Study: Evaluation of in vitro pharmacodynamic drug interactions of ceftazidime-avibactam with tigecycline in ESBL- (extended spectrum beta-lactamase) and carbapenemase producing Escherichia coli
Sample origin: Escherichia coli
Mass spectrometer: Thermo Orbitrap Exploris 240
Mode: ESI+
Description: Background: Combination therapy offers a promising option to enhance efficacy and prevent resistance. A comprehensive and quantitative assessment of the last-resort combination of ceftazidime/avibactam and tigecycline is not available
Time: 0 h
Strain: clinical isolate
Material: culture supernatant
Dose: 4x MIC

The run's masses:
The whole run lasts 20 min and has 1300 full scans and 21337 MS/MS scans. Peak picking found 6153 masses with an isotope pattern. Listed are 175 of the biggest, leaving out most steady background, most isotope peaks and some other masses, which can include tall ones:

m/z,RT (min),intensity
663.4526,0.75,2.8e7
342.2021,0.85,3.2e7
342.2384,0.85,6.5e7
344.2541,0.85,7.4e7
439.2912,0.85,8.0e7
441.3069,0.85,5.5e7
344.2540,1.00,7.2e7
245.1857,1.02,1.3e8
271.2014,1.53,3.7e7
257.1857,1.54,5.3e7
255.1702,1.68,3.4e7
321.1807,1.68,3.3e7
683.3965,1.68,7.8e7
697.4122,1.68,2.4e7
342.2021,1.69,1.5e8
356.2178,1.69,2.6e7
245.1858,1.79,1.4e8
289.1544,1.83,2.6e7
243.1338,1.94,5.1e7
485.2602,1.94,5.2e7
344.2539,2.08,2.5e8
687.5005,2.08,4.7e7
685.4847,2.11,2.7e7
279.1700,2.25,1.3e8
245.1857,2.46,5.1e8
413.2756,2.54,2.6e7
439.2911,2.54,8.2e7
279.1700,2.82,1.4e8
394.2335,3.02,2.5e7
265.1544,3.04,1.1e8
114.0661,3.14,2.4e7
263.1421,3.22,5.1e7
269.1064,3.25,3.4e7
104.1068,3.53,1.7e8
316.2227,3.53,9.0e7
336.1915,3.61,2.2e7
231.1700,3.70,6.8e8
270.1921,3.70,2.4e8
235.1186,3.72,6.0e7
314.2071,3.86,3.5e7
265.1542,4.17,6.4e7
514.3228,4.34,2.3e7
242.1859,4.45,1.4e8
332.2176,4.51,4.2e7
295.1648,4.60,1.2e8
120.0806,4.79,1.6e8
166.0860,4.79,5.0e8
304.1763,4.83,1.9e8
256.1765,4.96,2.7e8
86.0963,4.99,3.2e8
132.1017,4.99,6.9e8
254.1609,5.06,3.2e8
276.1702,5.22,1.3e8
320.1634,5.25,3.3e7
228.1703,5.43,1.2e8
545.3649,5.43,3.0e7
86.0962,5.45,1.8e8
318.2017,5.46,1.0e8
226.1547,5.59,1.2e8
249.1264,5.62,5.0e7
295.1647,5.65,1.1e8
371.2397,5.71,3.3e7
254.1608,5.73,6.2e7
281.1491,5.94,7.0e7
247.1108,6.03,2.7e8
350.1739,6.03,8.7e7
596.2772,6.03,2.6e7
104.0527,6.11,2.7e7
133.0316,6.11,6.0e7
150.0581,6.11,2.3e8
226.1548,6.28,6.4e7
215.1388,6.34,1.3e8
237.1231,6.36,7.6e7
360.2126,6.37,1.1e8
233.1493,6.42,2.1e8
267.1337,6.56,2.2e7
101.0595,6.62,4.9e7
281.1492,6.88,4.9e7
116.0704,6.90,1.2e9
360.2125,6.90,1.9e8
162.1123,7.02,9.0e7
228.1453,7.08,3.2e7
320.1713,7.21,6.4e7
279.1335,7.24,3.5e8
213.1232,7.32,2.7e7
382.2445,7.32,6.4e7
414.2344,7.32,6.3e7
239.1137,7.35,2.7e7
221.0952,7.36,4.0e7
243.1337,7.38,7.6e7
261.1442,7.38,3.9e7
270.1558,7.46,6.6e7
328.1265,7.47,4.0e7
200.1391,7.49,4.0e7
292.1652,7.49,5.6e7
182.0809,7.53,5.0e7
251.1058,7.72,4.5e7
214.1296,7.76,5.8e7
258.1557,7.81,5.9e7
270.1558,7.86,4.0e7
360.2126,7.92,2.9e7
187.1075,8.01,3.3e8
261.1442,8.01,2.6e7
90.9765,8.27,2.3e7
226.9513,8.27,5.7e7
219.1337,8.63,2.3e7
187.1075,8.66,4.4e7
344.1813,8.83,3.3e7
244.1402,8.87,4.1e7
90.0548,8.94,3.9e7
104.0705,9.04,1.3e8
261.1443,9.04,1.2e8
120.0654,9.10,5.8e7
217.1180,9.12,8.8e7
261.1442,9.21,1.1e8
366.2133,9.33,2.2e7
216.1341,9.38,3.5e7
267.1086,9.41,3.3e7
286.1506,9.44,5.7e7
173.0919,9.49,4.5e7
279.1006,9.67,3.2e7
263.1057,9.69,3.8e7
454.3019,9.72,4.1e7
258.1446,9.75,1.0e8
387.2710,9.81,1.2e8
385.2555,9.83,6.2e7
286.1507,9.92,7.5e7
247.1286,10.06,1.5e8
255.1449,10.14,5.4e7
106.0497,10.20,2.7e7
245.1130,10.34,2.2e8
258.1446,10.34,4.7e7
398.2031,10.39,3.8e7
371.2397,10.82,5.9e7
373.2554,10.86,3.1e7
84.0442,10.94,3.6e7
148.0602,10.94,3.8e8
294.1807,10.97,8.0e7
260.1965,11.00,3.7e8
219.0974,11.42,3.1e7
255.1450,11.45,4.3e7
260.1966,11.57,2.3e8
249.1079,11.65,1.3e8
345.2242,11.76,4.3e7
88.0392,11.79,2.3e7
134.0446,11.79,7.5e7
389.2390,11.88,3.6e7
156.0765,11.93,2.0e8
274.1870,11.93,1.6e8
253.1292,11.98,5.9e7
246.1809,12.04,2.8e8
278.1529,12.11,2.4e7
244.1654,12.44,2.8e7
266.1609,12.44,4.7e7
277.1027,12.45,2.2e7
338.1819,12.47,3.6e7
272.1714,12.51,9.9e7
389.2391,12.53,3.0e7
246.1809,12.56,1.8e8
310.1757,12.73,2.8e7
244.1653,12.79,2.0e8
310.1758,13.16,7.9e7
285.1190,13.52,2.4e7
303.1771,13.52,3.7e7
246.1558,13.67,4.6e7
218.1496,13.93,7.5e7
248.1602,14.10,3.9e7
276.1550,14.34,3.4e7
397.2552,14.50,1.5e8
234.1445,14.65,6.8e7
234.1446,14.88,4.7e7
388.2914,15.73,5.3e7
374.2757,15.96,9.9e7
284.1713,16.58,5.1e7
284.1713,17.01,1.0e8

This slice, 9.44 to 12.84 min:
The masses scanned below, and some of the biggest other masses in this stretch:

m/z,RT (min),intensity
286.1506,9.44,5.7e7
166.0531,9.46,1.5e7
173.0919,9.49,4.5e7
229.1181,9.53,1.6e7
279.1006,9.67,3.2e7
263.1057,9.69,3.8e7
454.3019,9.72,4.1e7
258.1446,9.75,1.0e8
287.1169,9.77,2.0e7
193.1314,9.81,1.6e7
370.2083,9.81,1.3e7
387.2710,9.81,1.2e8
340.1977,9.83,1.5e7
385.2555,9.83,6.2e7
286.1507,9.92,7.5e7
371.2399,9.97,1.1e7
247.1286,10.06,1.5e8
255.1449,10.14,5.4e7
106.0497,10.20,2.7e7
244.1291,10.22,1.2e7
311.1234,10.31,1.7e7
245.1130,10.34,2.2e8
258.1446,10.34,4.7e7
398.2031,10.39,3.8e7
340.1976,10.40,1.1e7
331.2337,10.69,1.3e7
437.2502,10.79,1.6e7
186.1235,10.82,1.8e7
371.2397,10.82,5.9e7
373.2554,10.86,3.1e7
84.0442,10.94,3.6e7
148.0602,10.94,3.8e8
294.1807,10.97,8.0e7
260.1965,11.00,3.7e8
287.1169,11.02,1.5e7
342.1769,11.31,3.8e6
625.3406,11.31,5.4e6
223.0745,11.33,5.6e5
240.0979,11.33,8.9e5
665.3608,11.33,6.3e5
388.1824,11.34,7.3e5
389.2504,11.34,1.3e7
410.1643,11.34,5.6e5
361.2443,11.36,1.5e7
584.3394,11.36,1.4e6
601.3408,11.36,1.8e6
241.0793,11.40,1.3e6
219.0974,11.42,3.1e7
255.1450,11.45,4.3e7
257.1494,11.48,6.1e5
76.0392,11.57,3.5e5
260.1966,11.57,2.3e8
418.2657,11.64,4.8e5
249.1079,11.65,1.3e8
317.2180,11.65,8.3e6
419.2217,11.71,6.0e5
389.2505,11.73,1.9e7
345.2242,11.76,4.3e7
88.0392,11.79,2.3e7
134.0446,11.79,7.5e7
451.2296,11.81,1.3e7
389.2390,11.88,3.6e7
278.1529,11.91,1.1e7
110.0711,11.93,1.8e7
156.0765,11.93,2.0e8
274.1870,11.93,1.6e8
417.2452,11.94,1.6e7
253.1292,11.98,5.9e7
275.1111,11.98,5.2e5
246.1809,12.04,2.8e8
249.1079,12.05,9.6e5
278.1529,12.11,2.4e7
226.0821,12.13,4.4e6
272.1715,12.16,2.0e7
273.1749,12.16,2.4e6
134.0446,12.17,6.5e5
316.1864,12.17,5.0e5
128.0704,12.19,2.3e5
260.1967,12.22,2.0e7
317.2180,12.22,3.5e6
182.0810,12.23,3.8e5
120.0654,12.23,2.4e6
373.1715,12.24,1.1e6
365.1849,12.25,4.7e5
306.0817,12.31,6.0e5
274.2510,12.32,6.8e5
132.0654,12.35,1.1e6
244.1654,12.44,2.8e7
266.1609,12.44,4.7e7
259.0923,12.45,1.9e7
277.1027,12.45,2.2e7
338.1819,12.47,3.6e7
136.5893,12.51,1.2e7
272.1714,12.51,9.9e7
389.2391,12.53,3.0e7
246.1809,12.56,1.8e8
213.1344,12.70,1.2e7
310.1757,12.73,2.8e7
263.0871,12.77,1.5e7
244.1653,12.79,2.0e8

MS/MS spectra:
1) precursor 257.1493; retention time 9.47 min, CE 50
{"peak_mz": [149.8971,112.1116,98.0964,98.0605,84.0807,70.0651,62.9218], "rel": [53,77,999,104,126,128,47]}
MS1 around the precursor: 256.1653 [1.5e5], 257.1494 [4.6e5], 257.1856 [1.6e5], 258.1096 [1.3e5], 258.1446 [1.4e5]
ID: Ion formula probably C12H21N2O4+. Confidence 0.50.
Annotated peaks:
112.1116 C7H14N+
98.0964 C6H12N+
98.0605 C5H8NO+
84.0807 C5H10N+
70.0651 C4H8N+

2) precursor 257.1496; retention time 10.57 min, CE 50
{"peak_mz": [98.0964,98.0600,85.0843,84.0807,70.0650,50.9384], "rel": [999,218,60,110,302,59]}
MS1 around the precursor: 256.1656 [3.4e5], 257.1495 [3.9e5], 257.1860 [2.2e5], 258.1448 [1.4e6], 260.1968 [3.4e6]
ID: Ion formula probably C12H21N2O4+. Confidence 0.50.
Annotated peaks:
98.0964 C6H12N+
98.0600 C5H8NO+
84.0807 C5H10N+
70.0650 C4H8N+

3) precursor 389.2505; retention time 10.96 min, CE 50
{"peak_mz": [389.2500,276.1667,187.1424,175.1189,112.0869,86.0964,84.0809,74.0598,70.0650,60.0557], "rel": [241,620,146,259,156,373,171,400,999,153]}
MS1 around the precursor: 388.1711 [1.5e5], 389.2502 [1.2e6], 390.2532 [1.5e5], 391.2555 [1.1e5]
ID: Ion formula C16H33N6O5+; adduct and structure open. Confidence 0.99. Likely class: Polypeptides.
Annotated peaks:
389.2500 C16H33N6O5+ (precursor)
276.1667 C10H22N5O4+
175.1189 C6H15N4O2+
112.0869 C5H10N3+
86.0964 C5H12N+
84.0809 C5H10N+
74.0598 C3H8NO+
70.0650 C4H8N+

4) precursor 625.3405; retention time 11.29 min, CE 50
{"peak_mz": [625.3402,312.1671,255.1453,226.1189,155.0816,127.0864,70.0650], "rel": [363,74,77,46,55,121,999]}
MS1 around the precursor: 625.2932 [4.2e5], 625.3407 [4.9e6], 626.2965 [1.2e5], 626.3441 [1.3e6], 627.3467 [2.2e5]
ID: Ion formula C26H45N10O8+; adduct and structure open. Confidence 0.98.
Annotated peaks:
625.3402 C26H45N10O8+ (precursor)
255.1453 C11H19N4O3+
226.1189 C10H16N3O3+
155.0816 C7H11N2O2+
127.0864 C6H11N2O+
70.0650 C4H8N+

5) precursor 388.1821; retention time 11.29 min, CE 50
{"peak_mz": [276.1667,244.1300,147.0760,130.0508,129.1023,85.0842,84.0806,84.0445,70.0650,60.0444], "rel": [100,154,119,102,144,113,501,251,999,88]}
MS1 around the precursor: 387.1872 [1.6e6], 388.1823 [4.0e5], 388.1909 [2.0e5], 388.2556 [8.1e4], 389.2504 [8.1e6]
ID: Likely formula C15H25N5O7 ([M+H]+, ion C15H26N5O7+). Confidence 0.96.
Structure candidates for C15H25N5O7 [M+H]+, most likely first:
NC(=O)CCC(NC(=O)C1CCCN1C(=O)CNC(=O)C(N)CO)C(=O)O (in silico) 0.09
NCC(=O)NC(CO)C(=O)N1CCCC1C(=O)NC(CCC(N)=O)C(=O)O (in silico) 0.03
not listed 0.88
Annotated peaks:
276.1667 C10H22N5O4+
147.0760 C5H11N2O3+
129.1023 C6H13N2O+
84.0806 C5H10N+
84.0445 C4H6NO+
70.0650 C4H8N+
60.0444 C2H6NO+

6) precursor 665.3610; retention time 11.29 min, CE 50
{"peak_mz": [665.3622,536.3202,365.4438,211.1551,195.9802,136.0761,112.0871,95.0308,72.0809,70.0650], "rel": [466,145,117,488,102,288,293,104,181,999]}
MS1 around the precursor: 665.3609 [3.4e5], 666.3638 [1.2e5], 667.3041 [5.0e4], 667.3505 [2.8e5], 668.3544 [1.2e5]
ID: Likely formula C30H48N8O9 ([M+H]+, ion C30H49N8O9+). Confidence 0.96.
Structure candidates for C30H48N8O9 [M+H]+, most likely first:
CC(C)C(NC(=O)C(N)CCCNC(=N)N)C(=O)NC(Cc1ccc(O)cc1)C(=O)NC(C(=O)NC(CCC(=O)O)C(=O)O)C(C)C (in silico) 0.19
not listed 0.81
Annotated peaks:
665.3622 C30H49N8O9+ (precursor)
211.1551 C10H19N4O+
136.0761 C8H10NO+
112.0871 C5H10N3+
72.0809 C4H10N+
70.0650 C4H8N+

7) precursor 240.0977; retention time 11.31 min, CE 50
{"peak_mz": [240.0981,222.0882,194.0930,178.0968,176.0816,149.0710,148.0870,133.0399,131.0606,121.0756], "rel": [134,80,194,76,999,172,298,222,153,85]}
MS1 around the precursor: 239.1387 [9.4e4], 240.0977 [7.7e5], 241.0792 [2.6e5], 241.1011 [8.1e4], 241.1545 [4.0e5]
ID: Likely formula C10H13N3O4 ([M+H]+, ion C10H14N3O4+). Confidence 0.98.
Annotated peaks:
240.0981 C10H14N3O4+ (precursor)
194.0930 C9H12N3O2+ (CH2O2 lost)
178.0968 C9H12N3O+ (CH2O3 lost)
176.0816 C9H10N3O+ (CH2O2 + H2O lost)
149.0710 C8H9N2O+ (C2H5NO3 lost)
148.0870 C8H10N3+ (C2H4O4 lost)
133.0399 C7H5N2O+
131.0606 C8H7N2+
121.0756 C7H9N2+

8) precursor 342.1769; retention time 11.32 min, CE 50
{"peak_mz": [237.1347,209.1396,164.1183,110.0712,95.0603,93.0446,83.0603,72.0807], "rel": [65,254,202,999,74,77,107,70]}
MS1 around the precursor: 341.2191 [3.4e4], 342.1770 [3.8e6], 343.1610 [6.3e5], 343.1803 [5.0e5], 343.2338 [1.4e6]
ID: Likely formula C14H23N5O5 ([M+H]+, ion C14H24N5O5+). Confidence 1.00.
Structure candidates for C14H23N5O5 [M+H]+, most likely first:
CC(C)C(NC(=O)C(N)Cc1cnc[nH]1)C(=O)NC(CO)C(=O)O 0.48
not listed 0.52
Annotated peaks:
237.1347 C11H17N4O2+
209.1396 C10H17N4O+
164.1183 C9H14N3+
110.0712 C5H8N3+
95.0603 C5H7N2+
93.0446 C5H5N2+
83.0603 C4H7N2+
72.0807 C4H10N+

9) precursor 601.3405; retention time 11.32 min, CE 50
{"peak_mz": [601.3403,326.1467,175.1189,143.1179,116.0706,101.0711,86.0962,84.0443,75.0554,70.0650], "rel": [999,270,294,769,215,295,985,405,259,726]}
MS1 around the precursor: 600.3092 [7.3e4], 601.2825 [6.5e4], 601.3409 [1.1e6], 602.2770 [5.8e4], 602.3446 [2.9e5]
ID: Likely formula C24H44N10O8 ([M+H]+, ion C24H45N10O8+). Confidence 0.97. Likely class: Polypeptides.
Annotated peaks:
601.3403 C24H45N10O8+ (precursor)
326.1467 C14H16N9O+
175.1189 C6H15N4O2+
143.1179 C7H15N2O+
116.0706 C5H10NO2+
101.0711 C4H9N2O+
86.0962 C5H12N+
84.0443 C4H6NO+
75.0554 C2H7N2O+
70.0650 C4H8N+

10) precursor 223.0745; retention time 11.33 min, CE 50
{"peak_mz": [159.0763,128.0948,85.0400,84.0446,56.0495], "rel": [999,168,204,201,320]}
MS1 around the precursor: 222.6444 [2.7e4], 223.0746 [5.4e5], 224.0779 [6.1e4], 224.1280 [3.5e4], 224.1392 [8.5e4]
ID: Likely formula C7H14N2O4S ([M+H]+, ion C7H15N2O4S+). Confidence 0.98.
Structure candidates for C7H14N2O4S [M+H]+, most likely first:
2-[[(2S)-2-amino-4-methylsulfinylbutanoyl]amino]acetic acid, CS(=O)CCC(N)C(=O)NCC(=O)O (in silico) 0.11
not listed 0.89
Annotated peaks:
159.0763 C6H11N2O3+ (CH4OS lost)
85.0400 C3H5N2O+
84.0446 C4H6NO+
56.0495 C3H6N+

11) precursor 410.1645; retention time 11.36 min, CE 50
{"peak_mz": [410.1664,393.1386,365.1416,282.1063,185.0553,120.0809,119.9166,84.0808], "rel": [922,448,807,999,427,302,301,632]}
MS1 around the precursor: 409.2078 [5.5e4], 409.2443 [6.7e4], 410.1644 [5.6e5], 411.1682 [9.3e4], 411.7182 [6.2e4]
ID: Comes out with scan 5, and together they fit one molecule, C15H25N5O7, as [M+H]+ there and [M+Na]+ here. So this ion is probably C15H25N5NaO7+.
Annotated peaks:
410.1664 C15H25N5NaO7+ (precursor)
393.1386 C15H22N4NaO7+ (NH3 lost)
282.1063 C10H17N3NaO5+
185.0553 C7H9N2O4+
120.0809 C8H10N+
84.0808 C5H10N+

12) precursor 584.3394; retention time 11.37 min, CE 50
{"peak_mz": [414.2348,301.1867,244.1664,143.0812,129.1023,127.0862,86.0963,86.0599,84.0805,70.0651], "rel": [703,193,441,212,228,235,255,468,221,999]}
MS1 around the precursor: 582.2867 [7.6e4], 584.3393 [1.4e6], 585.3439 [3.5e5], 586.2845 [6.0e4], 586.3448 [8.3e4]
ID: Likely formula C26H45N7O8 ([M+H]+, ion C26H46N7O8+). Confidence 0.99.
Annotated peaks:
414.2348 C18H32N5O6+
301.1867 C13H25N4O4+
143.0812 C6H11N2O2+
129.1023 C6H13N2O+
127.0862 C6H11N2O+
86.0963 C5H12N+
86.0599 C4H8NO+
84.0805 C5H10N+
70.0651 C4H8N+

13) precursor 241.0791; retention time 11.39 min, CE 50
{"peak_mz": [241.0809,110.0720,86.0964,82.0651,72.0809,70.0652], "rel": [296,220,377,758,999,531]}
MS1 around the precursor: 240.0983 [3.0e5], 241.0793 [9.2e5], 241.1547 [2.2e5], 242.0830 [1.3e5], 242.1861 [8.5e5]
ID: Ion formula C8H14N2NaO5+; adduct and structure open. Confidence 0.91.
Structure candidates for C8H14N2O5 [M+Na]+, most likely first:
Alanine glutamate, CC(N)C(=O)NC(CCC(=O)O)C(=O)O 0.24
not listed 0.76
Annotated peaks:
241.0809 C8H14N2NaO5+ (precursor)
86.0964 C5H12N+
82.0651 C5H8N+
72.0809 C4H10N+
70.0652 C4H8N+

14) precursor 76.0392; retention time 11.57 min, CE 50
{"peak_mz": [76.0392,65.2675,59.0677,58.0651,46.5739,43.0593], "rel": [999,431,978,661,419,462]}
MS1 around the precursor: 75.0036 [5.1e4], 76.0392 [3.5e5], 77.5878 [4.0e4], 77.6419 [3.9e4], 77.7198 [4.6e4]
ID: Ion formula probably C2H6NO2+. Much of the strong signal is not assigned to this ion.

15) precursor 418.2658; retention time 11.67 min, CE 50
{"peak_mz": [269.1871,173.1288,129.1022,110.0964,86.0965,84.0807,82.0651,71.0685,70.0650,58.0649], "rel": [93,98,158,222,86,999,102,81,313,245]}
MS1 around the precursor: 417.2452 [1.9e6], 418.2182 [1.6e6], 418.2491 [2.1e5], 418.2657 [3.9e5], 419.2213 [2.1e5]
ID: Ion formula probably C18H36N5O6+. The call may need more than this one scan. Confidence 0.75. The spectrum may be mixed.
Annotated peaks:
173.1288 C8H17N2O2+
129.1022 C6H13N2O+
110.0964 C7H12N+
86.0965 C5H12N+
84.0807 C5H10N+
82.0651 C5H8N+
70.0650 C4H8N+
58.0649 C3H8N+

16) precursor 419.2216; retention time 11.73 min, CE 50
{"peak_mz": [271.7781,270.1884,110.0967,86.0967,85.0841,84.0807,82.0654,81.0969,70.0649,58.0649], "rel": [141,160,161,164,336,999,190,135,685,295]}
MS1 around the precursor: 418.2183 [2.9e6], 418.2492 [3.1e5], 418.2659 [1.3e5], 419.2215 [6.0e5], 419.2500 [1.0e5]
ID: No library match. Formula: undetermined. Low-mass fragments fit 110.0967 C7H12N+, 86.0967 C5H12N+, 84.0807 C5H10N+, 82.0654 C5H8N+, 70.0649 C4H8N+, 58.0649 C3H8N+.

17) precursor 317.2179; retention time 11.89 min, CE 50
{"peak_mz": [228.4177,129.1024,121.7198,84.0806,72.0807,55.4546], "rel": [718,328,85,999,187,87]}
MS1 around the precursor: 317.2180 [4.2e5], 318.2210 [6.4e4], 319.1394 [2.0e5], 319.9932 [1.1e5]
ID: Likely formula C14H28N4O4 ([M+H]+, ion C14H29N4O4+). Confidence 0.98. Likely class: Polypeptides.
Annotated peaks:
129.1024 C6H13N2O+
84.0806 C5H10N+
72.0807 C4H10N+

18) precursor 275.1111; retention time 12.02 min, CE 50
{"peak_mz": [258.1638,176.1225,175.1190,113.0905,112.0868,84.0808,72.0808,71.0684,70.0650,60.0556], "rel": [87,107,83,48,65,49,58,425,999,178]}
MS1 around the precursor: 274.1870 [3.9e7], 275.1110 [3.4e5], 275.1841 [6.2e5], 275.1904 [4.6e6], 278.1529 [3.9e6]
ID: [M+Na]+ of C11H16N4O3; probably Pro-His, O=C(O)C(Cc1cnc[nH]1)NC(=O)C1CCCN1 or a near isomer. Another ion of the same compound would help confirm this. Confidence 0.73. The spectrum may be mixed.
Annotated peaks:
112.0868 C5H10N3+
84.0808 C5H10N+
72.0808 C4H10N+
70.0650 C4H8N+

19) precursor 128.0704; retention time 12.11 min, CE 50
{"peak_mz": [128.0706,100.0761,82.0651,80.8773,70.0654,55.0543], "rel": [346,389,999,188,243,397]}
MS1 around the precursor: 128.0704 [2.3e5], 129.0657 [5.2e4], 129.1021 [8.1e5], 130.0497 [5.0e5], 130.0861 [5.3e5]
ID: Likely formula C6H9NO2 ([M+H]+, ion C6H10NO2+). Confidence 0.85.
Annotated peaks:
128.0706 C6H10NO2+ (precursor)
100.0761 C5H10NO+ (CO lost)
82.0651 C5H8N+ (CH2O2 lost)
70.0654 C4H8N+ (C2H2O2 lost)
55.0543 C4H7+ (C2H3NO2 lost)

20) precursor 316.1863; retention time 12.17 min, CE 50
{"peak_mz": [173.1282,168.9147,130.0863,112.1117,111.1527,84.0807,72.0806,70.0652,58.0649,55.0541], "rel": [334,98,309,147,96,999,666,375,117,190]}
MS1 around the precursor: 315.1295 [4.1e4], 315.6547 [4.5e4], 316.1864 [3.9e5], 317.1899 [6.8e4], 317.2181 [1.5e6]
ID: Likely formula C14H25N3O5 ([M+H]+, ion C14H26N3O5+). Confidence 0.89.
Annotated peaks:
173.1282 C8H17N2O2+
130.0863 C6H12NO2+
112.1117 C7H14N+
84.0807 C5H10N+
72.0806 C4H10N+
70.0652 C4H8N+
58.0649 C3H8N+
55.0541 C4H7+

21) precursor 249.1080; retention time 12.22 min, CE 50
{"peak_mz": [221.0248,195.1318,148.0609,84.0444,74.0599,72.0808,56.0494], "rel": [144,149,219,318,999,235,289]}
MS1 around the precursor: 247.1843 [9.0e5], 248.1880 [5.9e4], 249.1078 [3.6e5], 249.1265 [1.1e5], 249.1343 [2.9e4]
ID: Tentatively Thr-Glu, CC(O)C(N)C(=O)NC(CCC(=O)O)C(=O)O or a related isomer (C9H16N2O6, [M+H]+). Confidence 0.69.
Annotated peaks:
148.0609 C5H10NO4+
84.0444 C4H6NO+
74.0599 C3H8NO+
72.0808 C4H10N+
56.0494 C3H6N+

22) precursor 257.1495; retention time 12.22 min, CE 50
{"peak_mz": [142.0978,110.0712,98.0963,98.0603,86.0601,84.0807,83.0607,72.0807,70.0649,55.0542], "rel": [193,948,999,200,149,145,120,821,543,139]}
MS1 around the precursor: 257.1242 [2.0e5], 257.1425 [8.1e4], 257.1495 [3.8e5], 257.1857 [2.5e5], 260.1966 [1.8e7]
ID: Ion formula probably C12H21N2O4+. Confidence 0.69. The spectrum may be mixed.
Annotated peaks:
98.0963 C6H12N+
98.0603 C5H8NO+
86.0601 C4H8NO+
84.0807 C5H10N+
83.0607 C4H7N2+
72.0807 C4H10N+
70.0649 C4H8N+
55.0542 C4H7+

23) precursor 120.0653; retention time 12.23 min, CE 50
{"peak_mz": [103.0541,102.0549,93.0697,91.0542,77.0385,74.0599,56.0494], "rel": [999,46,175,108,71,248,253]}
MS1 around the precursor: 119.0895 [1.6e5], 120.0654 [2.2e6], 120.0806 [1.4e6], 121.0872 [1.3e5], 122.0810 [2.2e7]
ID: Ion formula C4H10NO3+; adduct and structure open.

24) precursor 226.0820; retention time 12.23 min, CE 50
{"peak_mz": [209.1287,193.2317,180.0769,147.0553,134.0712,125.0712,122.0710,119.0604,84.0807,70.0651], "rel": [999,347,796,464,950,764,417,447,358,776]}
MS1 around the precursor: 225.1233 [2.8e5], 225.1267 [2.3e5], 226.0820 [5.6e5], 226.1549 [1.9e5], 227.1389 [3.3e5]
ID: Likely formula C9H11N3O4 ([M+H]+, ion C9H12N3O4+). Confidence 0.90.
Structure candidates for C9H11N3O4 [M+H]+, most likely first:
3-[(3S)-3-amino-3-carboxypropyl]pyrazine-2-carboxylic acid, NC(CCc1nccnc1C(=O)O)C(=O)O 0.09
2-[5-(2-aminoethyl)-1H-imidazol-2-yl]but-2-enedioic acid, NCCc1cnc(C(=CC(=O)O)C(=O)O)[nH]1 0.03
not listed 0.88
Annotated peaks:
180.0769 C8H10N3O2+ (CH2O2 lost)
147.0553 C8H7N2O+ (CH5NO3 lost)
134.0712 C7H8N3+ (C2H4O4 lost)
125.0712 C6H9N2O+
122.0710 C6H8N3+
119.0604 C7H7N2+
84.0807 C5H10N+
70.0651 C4H8N+

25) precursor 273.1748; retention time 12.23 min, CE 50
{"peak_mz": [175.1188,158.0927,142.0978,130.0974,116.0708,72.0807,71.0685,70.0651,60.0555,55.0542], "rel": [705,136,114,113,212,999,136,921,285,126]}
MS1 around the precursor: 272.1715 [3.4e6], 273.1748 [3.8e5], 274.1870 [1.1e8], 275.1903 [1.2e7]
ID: Likely formula C11H21N5O3 ([M+H]+, ion C11H22N5O3+). The selected precursor is its M+1 isotope peak. Confidence 0.89.

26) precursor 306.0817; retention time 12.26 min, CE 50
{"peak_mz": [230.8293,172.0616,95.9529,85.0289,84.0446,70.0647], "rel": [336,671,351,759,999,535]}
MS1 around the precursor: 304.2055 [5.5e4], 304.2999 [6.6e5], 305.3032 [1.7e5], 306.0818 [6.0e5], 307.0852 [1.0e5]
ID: Likely formula C11H15NO9 ([M+H]+, ion C11H16NO9+). This scan alone may not settle the call. Confidence 0.92.
Annotated peaks:
85.0289 C4H5O2+
84.0446 C4H6NO+
70.0647 C4H8N+

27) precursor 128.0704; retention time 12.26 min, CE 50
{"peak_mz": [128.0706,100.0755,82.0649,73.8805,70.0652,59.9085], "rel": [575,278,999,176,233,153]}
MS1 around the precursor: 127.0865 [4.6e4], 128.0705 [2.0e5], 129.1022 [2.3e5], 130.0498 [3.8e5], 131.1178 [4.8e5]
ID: Likely formula C6H9NO2 ([M+H]+, ion C6H10NO2+). Confidence 0.83.
Structure candidates for C6H9NO2 [M+H]+, most likely first:
3-hydroxy-4-prop-2-enylazetidin-2-one, C=CCC1NC(=O)C1O 0.07
3-hydroxy-4-methyl-3,4-dihydro-2H-pyrrole-5-carbaldehyde, CC1C(C=O)=NCC1O 0.03
not listed 0.90
Annotated peaks:
128.0706 C6H10NO2+ (precursor)
100.0755 C5H10NO+ (CO lost)
82.0649 C5H8N+ (CH2O2 lost)
70.0652 C4H8N+ (C2H2O2 lost)

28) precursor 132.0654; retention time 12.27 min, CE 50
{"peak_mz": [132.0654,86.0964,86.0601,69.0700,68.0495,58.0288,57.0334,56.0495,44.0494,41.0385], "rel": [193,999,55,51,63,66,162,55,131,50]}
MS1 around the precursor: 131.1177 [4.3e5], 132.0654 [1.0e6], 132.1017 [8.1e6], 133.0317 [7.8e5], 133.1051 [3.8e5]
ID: Ion formula C5H10NO3+; adduct and structure open. Much of the strong signal is not assigned to this ion. The spectrum may be mixed.

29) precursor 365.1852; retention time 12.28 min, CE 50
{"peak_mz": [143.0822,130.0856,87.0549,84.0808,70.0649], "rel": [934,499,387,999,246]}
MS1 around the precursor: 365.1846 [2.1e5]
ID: Tentatively Ser-Met-Lys, CSCCC(NC(=O)C(N)CO)C(=O)NC(CCCCN)C(=O)O or a related isomer (C14H28N4O5S, [M+H]+). This scan alone may not settle the call. Confidence 0.56.
Annotated peaks:
143.0822 C6H11N2O2+
130.0856 C6H12NO2+
87.0549 C3H7N2O+
84.0808 C5H10N+
70.0649 C4H8N+

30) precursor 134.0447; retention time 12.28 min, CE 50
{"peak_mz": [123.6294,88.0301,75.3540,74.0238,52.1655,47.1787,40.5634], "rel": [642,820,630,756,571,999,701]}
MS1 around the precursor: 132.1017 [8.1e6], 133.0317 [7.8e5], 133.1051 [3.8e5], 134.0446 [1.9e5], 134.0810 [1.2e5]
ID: Ion formula C4H8NO4+; adduct and structure open. This scan alone may not settle the call. Much of the strong signal is not assigned to this ion.

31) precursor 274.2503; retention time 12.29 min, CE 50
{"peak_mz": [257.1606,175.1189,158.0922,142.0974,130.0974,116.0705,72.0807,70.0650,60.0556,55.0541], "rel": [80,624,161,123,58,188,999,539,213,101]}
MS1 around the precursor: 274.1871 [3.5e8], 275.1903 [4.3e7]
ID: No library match. Formula: undetermined. Low-mass fragments fit 130.0974 C5H12N3O+, 116.0705 C5H10NO2+, 72.0807 C4H10N+, 70.0650 C4H8N+, 55.0541 C4H7+. The spectrum may be mixed.

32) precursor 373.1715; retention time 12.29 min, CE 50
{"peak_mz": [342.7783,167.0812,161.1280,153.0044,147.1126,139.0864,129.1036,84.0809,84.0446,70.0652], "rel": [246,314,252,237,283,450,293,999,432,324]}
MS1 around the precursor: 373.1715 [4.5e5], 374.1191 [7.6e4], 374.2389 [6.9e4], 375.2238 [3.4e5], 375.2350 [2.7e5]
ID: Ion formula probably C15H25N4O7+. Confidence 0.79.
Annotated peaks:
167.0812 C8H11N2O2+
161.1280 C7H17N2O2+
153.0044 C4HN4O3+
147.1126 C6H15N2O2+
139.0864 C7H11N2O+
84.0809 C5H10N+
84.0446 C4H6NO+
70.0652 C4H8N+

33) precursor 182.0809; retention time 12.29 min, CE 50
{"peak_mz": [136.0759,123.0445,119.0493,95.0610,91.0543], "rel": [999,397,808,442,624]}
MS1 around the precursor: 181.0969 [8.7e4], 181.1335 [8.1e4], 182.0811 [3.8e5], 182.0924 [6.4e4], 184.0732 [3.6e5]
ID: Tentatively Tyrosine, NC(Cc1ccc(O)cc1)C(=O)O or a related isomer (C9H11NO3, [M+H]+). Confidence 0.53.
Structure candidates for C9H11NO3 [M+H]+, most likely first:
Tyrosine, NC(Cc1ccc(O)cc1)C(=O)O 0.42
3-Hydroxyphenylalanine, NC(Cc1cccc(O)c1)C(=O)O 0.05
o-Tyrosine, NC(Cc1ccccc1O)C(=O)O 0.04
not listed 0.49
Annotated peaks:
136.0759 C8H10NO+ (CH2O2 lost)
123.0445 C7H7O2+ (C2H5NO lost)
119.0493 C8H7O+ (CH5NO2 lost)
91.0543 C7H7+ (C2H5NO3 lost)

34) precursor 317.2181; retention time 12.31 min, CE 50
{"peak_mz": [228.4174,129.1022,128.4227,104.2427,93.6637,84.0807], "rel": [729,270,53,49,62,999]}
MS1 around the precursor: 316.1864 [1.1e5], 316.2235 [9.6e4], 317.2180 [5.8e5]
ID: Likely formula C14H28N4O4 ([M+H]+, ion C14H29N4O4+). Confidence 0.98.
Annotated peaks:
129.1022 C6H13N2O+
84.0807 C5H10N+

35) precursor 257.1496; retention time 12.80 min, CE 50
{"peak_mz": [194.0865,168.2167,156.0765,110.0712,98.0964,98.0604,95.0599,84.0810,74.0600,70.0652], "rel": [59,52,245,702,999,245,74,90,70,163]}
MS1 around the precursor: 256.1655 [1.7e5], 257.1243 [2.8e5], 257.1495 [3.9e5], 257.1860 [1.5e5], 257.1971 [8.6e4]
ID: Ion formula probably C12H21N2O4+. This scan alone may not settle the call. Confidence 0.88. The spectrum may be mixed.
Annotated peaks:
98.0964 C6H12N+
98.0604 C5H8NO+
95.0599 C5H7N2+
84.0810 C5H10N+
74.0600 C3H8NO+
70.0652 C4H8N+

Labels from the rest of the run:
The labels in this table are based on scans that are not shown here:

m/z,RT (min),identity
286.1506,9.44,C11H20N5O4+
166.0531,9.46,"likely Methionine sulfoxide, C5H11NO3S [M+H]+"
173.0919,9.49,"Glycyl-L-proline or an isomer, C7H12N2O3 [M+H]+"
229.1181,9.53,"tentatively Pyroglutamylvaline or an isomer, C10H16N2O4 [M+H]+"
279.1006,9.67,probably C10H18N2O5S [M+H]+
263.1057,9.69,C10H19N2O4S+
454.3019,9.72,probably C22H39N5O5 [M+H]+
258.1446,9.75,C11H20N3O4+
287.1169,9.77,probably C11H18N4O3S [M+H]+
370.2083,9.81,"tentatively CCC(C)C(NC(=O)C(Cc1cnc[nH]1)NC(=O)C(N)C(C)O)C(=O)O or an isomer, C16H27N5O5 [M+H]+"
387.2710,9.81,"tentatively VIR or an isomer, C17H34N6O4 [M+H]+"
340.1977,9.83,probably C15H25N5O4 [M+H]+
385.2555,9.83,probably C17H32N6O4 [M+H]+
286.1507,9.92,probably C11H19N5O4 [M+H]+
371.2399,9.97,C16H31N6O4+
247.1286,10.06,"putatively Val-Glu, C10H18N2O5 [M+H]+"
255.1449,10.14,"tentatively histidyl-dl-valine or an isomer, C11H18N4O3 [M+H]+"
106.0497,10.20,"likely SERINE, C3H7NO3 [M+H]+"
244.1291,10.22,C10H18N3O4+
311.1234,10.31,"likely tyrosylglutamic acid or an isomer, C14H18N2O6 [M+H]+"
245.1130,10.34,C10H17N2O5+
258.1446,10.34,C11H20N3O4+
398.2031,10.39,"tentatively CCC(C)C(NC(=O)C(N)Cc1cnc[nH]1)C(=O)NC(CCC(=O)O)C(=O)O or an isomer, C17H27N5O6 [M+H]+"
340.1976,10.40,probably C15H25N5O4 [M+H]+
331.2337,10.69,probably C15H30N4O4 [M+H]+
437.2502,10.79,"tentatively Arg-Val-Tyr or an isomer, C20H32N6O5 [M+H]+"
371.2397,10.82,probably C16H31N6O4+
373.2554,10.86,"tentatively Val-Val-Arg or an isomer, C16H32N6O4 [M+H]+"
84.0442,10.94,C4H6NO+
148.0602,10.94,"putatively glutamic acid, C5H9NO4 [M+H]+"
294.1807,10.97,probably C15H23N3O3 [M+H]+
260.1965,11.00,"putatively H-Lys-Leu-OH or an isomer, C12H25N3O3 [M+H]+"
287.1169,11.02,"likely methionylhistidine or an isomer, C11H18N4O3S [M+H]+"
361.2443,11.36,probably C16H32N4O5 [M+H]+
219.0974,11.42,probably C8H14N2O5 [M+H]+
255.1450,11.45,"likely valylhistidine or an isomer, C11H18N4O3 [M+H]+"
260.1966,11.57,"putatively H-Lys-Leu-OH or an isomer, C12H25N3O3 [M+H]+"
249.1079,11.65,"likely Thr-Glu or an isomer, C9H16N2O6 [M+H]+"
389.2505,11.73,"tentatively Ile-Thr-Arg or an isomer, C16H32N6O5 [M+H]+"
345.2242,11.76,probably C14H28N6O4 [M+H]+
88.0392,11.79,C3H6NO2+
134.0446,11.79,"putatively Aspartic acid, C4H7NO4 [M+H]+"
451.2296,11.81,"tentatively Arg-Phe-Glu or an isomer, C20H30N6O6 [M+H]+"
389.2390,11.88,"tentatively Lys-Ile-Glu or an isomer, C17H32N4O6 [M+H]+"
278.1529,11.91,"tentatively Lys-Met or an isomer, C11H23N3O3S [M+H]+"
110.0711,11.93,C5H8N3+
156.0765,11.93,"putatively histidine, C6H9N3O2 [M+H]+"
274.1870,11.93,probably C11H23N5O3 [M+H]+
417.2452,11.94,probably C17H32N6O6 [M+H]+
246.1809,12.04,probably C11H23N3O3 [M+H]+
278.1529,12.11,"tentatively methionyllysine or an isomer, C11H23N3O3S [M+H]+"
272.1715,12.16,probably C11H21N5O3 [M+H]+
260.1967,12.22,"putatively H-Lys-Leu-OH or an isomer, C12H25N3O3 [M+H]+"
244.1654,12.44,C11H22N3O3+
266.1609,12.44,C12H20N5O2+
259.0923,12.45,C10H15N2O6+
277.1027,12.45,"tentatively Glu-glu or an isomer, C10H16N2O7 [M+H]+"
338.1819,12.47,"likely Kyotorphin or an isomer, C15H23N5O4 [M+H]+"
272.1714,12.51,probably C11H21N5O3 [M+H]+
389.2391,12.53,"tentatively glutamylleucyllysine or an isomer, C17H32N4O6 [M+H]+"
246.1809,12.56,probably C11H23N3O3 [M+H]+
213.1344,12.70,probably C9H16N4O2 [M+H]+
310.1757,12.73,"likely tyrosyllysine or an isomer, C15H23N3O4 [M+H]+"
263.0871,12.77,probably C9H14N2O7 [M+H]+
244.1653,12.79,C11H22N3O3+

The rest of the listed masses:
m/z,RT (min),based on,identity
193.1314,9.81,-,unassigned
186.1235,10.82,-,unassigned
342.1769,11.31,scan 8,probably C14H23N5O5 [M+H]+
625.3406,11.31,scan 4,C26H45N10O8+
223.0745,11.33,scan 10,probably C7H14N2O4S [M+H]+
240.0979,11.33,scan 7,probably C10H13N3O4 [M+H]+
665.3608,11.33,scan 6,probably C30H48N8O9 [M+H]+
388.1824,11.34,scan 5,probably C15H25N5O7 [M+H]+
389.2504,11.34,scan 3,C16H33N6O5+
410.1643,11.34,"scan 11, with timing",probably [M+Na]+ of the molecule that gives 388.1824 (C15H25N5O7)
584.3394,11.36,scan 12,probably C26H45N7O8 [M+H]+
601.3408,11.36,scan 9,probably C24H44N10O8 [M+H]+
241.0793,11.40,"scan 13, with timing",probably [M+Na]+ of the molecule that gives 219.0974 (C8H14N2O5)
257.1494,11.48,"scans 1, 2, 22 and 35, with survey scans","probably an isotope peak of 255.1450, and not the ion that its scan alone suggests"
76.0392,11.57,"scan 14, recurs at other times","tentatively C2H6NO2+ (the spectrum may be mixed) (perhaps background, or a peak's tail)"
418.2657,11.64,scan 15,tentatively C18H36N5O6+ (the spectrum may be mixed)
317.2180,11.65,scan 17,probably C14H28N4O4 [M+H]+
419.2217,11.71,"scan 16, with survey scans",probably an isotope peak of 418.2183
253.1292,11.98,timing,probably [M+H]+ of the molecule that gives 275.1111 (likely Pro-His or an isomer)
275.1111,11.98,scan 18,"likely Pro-His or an isomer, C11H16N4O3 [M+Na]+ (the spectrum may be mixed)"
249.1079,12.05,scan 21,"tentatively Thr-Glu or an isomer, C9H16N2O6 [M+H]+"
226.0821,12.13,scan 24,probably C9H11N3O4 [M+H]+
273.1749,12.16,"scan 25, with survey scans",probably an isotope peak of 272.1715
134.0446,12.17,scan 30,probably C4H8NO4+ (the spectrum may be mixed)
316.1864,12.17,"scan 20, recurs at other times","probably C14H25N3O5 [M+H]+ (perhaps background, or a peak's tail)"
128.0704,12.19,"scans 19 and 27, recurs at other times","probably C6H9NO2 [M+H]+ (perhaps background, or a peak's tail)"
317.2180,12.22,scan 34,probably C14H28N4O4 [M+H]+
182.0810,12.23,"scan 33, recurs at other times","tentatively Tyrosine or an isomer, C9H11NO3 [M+H]+ (perhaps background, or a peak's tail)"
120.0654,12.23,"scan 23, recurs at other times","probably C4H10NO3+ (perhaps background, or a peak's tail)"
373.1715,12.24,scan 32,tentatively C15H25N4O7+
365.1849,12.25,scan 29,"tentatively Ser-Met-Lys or an isomer, C14H28N4O5S [M+H]+"
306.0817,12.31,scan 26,probably C11H15NO9 [M+H]+
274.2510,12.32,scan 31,unassigned
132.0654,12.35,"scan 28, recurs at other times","probably C5H10NO3+ (the spectrum may be mixed) (perhaps background, or a peak's tail)"
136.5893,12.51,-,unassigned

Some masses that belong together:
- At 11.34 min, 2 masses probably come from one molecule, C15H25N5O7: 388.1824 [M+H]+ and 410.1643 [M+Na]+.
- At 11.42 min, 2 masses probably come from one molecule, C8H14N2O5: 219.0974 [M+H]+ and 241.0793 [M+Na]+.
- At 11.98 min, 2 masses probably come from one molecule, likely Pro-His or an isomer (C11H16N4O3): 275.1111 [M+Na]+ and 253.1292 [M+H]+.